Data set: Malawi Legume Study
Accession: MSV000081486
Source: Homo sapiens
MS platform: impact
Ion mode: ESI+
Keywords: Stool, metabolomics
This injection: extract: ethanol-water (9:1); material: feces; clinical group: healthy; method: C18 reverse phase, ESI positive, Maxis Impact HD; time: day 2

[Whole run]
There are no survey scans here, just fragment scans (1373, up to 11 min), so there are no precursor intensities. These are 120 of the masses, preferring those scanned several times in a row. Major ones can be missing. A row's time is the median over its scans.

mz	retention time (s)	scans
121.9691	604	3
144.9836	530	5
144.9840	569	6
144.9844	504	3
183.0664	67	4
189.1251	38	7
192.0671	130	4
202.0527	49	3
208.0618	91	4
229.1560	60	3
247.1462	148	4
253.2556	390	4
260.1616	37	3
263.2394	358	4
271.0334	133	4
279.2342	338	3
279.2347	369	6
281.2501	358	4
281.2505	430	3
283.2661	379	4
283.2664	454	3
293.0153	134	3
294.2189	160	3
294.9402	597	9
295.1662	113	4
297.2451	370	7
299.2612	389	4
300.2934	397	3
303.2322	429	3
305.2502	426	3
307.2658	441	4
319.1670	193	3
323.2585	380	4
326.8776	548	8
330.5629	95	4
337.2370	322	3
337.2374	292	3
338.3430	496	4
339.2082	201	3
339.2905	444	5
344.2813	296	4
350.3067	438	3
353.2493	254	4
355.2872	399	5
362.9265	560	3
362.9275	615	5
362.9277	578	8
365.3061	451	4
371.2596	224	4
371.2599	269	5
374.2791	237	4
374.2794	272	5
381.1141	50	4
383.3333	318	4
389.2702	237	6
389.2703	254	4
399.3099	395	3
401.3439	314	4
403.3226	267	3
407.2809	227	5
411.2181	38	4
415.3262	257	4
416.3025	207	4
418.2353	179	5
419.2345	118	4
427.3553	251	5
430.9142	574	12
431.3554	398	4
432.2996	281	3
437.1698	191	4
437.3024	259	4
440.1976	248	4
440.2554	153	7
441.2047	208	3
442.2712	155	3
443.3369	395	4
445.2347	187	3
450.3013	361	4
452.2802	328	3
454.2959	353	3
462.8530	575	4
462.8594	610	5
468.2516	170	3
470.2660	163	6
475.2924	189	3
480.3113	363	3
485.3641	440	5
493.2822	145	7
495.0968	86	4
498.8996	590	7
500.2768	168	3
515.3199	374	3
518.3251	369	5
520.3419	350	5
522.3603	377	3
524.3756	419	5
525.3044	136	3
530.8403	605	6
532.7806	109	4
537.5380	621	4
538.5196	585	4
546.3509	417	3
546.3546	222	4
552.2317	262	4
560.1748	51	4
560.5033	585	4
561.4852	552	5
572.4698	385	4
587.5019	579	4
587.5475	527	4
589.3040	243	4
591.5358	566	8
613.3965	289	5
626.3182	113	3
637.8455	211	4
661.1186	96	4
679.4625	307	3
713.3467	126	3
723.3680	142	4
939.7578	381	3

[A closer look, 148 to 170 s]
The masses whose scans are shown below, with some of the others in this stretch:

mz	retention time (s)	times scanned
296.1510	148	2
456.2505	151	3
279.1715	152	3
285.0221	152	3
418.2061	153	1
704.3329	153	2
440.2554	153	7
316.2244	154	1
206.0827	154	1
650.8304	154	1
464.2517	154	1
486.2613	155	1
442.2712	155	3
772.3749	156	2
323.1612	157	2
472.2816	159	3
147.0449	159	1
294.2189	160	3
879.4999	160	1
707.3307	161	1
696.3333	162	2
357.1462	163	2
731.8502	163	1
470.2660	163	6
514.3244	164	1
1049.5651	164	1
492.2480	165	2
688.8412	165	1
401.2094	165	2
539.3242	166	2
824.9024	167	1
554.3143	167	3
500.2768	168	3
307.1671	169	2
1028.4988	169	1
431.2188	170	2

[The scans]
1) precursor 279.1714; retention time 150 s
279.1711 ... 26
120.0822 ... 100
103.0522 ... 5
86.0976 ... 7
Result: Ion C15H23N2O3+, likely [M+H]+ of C15H22N2O3; structure open. Likely class: Carboxylic acids and derivatives.
Structure candidates for C15H22N2O3 [M+H]+, most likely first:
H-Phe-Leu-OH, CC(C)CC(NC(=O)C(N)Cc1ccccc1)C(=O)O, p=0.14
Phenylalanylisoleucine, CCC(C)C(NC(=O)C(N)Cc1ccccc1)C(=O)O, p=0.03
none of these, p=0.83

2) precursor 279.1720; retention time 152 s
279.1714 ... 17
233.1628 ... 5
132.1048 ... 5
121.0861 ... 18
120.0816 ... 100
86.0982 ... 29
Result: [M+H]+ of C15H22N2O3; a weak lead is H-Phe-Leu-OH, CC(C)CC(NC(=O)C(N)Cc1ccccc1)C(=O)O or something close to it.

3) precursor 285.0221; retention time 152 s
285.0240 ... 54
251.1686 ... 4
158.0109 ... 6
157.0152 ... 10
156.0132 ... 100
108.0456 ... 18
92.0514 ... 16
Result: [M+H]+ of C10H9ClN4O2S, probably Sulfachloropyridazine, Nc1ccc(S(=O)(=O)Nc2ccc(Cl)nn2)cc1. Likely class: Benzene and substituted derivatives.
Structure candidates for C10H9ClN4O2S [M+H]+, most likely first:
Sulfachloropyridazine, Nc1ccc(S(=O)(=O)Nc2ccc(Cl)nn2)cc1, p=0.87
Sulfaclozine, Nc1ccc(S(=O)(=O)Nc2cncc(Cl)n2)cc1, p=0.04
none of these, p=0.09

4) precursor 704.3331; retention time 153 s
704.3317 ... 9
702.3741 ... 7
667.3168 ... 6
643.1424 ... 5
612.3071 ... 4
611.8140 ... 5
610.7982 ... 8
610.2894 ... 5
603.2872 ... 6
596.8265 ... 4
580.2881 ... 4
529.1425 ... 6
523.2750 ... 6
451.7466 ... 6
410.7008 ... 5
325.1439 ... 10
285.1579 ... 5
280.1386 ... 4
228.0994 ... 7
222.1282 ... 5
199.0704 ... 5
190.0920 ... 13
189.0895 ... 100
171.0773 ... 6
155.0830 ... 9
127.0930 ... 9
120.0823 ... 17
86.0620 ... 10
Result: Fragments with one fitting formula: 86.0620 C4H8NO+.

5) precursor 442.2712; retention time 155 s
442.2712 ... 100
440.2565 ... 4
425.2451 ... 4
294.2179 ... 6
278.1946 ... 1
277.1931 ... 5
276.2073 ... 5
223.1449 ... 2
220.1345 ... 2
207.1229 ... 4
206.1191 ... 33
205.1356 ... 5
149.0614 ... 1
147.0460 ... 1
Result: Losses from the precursor: NH3 to 425.2451. Ion C25H36N3O4+, likely [M+H]+ of C25H35N3O4; structure open. Likely class: Phenols.
Structure candidates for C25H35N3O4 [M+H]+, most likely first:
NCCCCN(CCCNC(=O)CCc1ccc(O)cc1)C(=O)CCc1ccc(O)cc1 (in silico), p=0.11
O=C(CCc1ccc(O)cc1)NCCCCNCCCNC(=O)CCc1ccc(O)cc1 (in silico), p=0.05
none of these, p=0.84

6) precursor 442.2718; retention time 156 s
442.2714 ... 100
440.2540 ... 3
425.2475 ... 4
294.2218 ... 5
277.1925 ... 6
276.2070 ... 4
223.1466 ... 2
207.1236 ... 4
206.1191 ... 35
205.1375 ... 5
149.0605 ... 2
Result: Losses from the precursor: NH3 to 425.2475. Ion C25H36N3O4+, likely [M+H]+ of C25H35N3O4; structure open. Likely class: Phenols.
Structure candidates for C25H35N3O4 [M+H]+, most likely first:
NCCCCN(CCCNC(=O)CCc1ccc(O)cc1)C(=O)CCc1ccc(O)cc1 (in silico), p=0.11
O=C(CCc1ccc(O)cc1)NCCCCNCCCNC(=O)CCc1ccc(O)cc1 (in silico), p=0.05
none of these, p=0.84

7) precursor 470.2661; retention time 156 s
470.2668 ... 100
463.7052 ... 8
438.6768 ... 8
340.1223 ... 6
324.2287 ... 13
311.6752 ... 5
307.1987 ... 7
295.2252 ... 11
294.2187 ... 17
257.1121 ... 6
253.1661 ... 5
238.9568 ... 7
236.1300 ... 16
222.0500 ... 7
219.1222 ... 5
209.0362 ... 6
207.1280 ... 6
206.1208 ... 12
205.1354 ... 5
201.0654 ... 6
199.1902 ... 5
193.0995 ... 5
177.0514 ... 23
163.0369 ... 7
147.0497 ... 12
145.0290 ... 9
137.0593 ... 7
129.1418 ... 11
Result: Best ion formula, uncertain: C26H36N3O5+. A better scan would help confirm this.

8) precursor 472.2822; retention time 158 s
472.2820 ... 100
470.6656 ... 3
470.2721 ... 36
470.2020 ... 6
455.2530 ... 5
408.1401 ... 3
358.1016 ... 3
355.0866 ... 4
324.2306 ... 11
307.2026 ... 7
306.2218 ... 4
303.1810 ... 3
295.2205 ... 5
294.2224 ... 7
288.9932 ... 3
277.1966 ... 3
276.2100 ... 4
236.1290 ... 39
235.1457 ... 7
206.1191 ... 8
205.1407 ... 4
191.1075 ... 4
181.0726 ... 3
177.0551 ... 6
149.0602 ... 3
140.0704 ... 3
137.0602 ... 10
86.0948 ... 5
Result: Losses from the precursor: NH3 to 455.2530. Ion C26H38N3O5+, likely [M+H]+ of C26H37N3O5; structure open. Likely class: Phenols. A better scan would help confirm this.

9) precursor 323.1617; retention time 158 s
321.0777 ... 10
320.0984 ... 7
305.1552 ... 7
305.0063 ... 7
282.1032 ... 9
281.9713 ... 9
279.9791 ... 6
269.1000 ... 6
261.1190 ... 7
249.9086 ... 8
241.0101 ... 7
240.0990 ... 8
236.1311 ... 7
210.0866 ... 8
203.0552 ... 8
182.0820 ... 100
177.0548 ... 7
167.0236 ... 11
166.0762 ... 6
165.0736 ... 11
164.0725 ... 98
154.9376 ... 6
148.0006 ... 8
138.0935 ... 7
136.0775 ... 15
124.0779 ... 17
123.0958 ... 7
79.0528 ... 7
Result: Best ion formula, uncertain: C16H23N2O5+. A better scan would help confirm this.

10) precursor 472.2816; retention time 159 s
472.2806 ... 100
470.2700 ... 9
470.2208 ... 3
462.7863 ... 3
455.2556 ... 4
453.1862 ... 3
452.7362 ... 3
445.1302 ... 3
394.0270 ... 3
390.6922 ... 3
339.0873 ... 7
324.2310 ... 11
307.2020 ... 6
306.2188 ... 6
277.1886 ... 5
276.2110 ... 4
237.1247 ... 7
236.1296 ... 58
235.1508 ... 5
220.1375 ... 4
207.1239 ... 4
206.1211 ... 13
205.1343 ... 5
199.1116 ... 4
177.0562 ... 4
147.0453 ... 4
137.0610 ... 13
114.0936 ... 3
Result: Best ion formula, uncertain: C26H38N3O5+. A better scan would help confirm this.

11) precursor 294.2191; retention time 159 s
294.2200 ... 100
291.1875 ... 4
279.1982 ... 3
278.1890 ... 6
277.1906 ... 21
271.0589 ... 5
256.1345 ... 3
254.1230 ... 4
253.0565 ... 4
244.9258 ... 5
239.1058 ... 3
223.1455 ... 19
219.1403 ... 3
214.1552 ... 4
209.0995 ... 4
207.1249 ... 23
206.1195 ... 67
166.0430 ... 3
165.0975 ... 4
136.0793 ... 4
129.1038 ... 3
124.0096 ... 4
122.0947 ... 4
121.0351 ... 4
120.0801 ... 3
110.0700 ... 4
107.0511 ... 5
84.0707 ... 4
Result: Ion C16H28N3O2+, likely [M+H]+ of C16H27N3O2; structure open. A better scan would help confirm this.
Structure candidates for C16H27N3O2 [M+H]+, most likely first:
NCCCCNCCCNC(=O)CCc1ccc(O)cc1 (in silico), p=0.14
NCCCNCCCCNC(=O)CCc1ccc(O)cc1 (in silico), p=0.04
none of these, p=0.82

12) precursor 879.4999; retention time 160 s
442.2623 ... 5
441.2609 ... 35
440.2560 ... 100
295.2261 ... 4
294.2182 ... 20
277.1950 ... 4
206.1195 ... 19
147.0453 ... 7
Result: Best ion formula, uncertain: C50H67N6O8+.

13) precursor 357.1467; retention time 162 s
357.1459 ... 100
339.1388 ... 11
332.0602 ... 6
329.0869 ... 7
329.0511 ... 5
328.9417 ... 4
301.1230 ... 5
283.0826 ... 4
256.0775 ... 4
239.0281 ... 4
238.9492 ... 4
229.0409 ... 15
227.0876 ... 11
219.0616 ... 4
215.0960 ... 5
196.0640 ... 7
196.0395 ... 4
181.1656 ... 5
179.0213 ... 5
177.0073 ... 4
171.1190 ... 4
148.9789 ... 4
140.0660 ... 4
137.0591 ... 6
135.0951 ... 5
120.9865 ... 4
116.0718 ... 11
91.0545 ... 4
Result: Losses from the precursor: H2O to 339.1388. Best ion formula, uncertain: C19H21N2O5+. A better scan would help confirm this.

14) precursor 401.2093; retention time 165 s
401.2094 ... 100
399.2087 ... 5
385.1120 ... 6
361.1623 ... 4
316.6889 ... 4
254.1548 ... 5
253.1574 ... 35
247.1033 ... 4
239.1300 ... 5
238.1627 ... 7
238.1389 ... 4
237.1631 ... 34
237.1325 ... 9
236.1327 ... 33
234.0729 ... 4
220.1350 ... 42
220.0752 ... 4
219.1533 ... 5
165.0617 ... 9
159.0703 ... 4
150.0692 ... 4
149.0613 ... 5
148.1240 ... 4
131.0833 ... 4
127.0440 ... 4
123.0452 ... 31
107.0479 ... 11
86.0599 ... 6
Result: Ion C22H29N2O5+, likely [M+H]+ of C22H28N2O5; structure open.
Structure candidates for C22H28N2O5 [M+H]+, most likely first:
O=C(CCc1ccc(O)cc1)NCCCCNC(=O)CCc1ccc(O)c(O)c1 (in silico), p=0.22
none of these, p=0.78

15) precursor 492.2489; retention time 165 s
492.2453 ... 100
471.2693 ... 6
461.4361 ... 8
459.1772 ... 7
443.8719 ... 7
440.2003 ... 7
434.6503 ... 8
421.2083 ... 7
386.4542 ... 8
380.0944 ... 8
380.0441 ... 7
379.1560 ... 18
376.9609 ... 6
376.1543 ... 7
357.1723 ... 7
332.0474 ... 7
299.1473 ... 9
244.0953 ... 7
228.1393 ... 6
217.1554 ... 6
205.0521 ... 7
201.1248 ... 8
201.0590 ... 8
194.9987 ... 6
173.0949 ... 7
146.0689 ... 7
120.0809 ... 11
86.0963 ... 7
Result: Ion C26H35N3NaO5+, likely [M+Na]+ of C26H35N3O5; structure open. This ion alone may not settle the call.

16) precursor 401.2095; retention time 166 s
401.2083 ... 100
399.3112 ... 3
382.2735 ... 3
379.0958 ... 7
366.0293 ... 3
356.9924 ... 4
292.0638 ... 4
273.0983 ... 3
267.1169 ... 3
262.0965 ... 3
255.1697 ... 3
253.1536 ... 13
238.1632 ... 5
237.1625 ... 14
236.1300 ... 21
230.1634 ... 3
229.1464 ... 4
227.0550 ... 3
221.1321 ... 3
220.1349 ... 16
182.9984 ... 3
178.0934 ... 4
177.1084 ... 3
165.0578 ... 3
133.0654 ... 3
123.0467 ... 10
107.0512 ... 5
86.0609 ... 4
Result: Ion C22H29N2O5+, likely [M+H]+ of C22H28N2O5; structure open. A better scan would help confirm this.
Structure candidates for C22H28N2O5 [M+H]+, most likely first:
O=C(CCc1ccc(O)cc1)NCCCCNC(=O)CCc1ccc(O)c(O)c1 (in silico), p=0.20
none of these, p=0.80

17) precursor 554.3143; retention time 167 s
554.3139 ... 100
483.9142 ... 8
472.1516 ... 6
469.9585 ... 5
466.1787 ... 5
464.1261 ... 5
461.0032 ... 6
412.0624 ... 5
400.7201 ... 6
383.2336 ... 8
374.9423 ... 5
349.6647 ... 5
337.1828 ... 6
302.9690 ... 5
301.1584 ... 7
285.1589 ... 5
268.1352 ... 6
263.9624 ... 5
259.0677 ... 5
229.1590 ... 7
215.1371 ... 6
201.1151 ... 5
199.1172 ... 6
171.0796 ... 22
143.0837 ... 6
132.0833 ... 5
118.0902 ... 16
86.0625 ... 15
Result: Fragments with one fitting formula: 86.0625 C4H8NO+.

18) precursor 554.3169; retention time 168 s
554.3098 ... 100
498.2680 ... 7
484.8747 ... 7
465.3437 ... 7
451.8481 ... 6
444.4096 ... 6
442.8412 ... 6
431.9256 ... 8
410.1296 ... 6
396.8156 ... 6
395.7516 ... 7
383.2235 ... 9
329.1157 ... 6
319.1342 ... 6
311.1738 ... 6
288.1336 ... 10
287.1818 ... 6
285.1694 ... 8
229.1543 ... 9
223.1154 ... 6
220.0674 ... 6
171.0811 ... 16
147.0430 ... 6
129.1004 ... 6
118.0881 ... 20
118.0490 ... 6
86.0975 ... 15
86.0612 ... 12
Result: Fragments with one fitting formula: 118.0881 C5H12NO2+, 118.0490 C4H8NO3+, 86.0975 C5H12N+, 86.0612 C4H8NO+. Commonly read as 86.0975 (leucine or isoleucine immonium), though other structures fit.

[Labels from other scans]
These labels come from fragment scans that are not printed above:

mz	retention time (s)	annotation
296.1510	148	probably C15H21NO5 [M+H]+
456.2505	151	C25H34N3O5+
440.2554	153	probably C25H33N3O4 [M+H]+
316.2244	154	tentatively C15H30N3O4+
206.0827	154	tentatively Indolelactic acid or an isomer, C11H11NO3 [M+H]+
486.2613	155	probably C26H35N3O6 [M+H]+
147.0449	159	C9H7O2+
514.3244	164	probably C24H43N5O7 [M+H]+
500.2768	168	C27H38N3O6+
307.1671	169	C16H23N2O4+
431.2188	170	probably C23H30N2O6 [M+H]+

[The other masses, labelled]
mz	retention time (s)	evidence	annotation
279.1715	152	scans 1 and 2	tentatively H-Phe-Leu-OH or an isomer, C15H22N2O3 [M+H]+
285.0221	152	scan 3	likely Sulfachloropyridazine, C10H9ClN4O2S [M+H]+, often an added standard
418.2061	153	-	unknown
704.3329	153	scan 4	unknown
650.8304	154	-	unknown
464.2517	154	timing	probably [M+Na]+ of the molecule that gives 442.2712 (C25H35N3O4)
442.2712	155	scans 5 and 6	probably C25H35N3O4 [M+H]+
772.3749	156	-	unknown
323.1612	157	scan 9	tentatively C16H23N2O5+
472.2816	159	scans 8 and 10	probably C26H37N3O5 [M+H]+
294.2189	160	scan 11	probably C16H27N3O2 [M+H]+
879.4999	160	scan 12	tentatively C50H67N6O8+
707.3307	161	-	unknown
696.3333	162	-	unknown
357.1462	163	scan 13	tentatively C19H21N2O5+
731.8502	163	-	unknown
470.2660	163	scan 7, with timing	probably [M+H]+ of the molecule that gives 492.2480 (C26H35N3O5)
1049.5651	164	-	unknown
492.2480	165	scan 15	probably C26H35N3O5 [M+Na]+
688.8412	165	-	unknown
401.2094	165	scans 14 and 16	probably C22H28N2O5 [M+H]+
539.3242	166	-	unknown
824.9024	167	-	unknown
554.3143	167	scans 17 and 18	unknown
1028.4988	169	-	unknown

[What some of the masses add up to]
- At 155 s, 2 masses probably come from one molecule, C25H35N3O4: 442.2712 [M+H]+ and 464.2517 [M+Na]+.
- At 165 s, 2 masses probably come from one molecule, C26H35N3O5: 492.2480 [M+Na]+ and 470.2660 [M+H]+.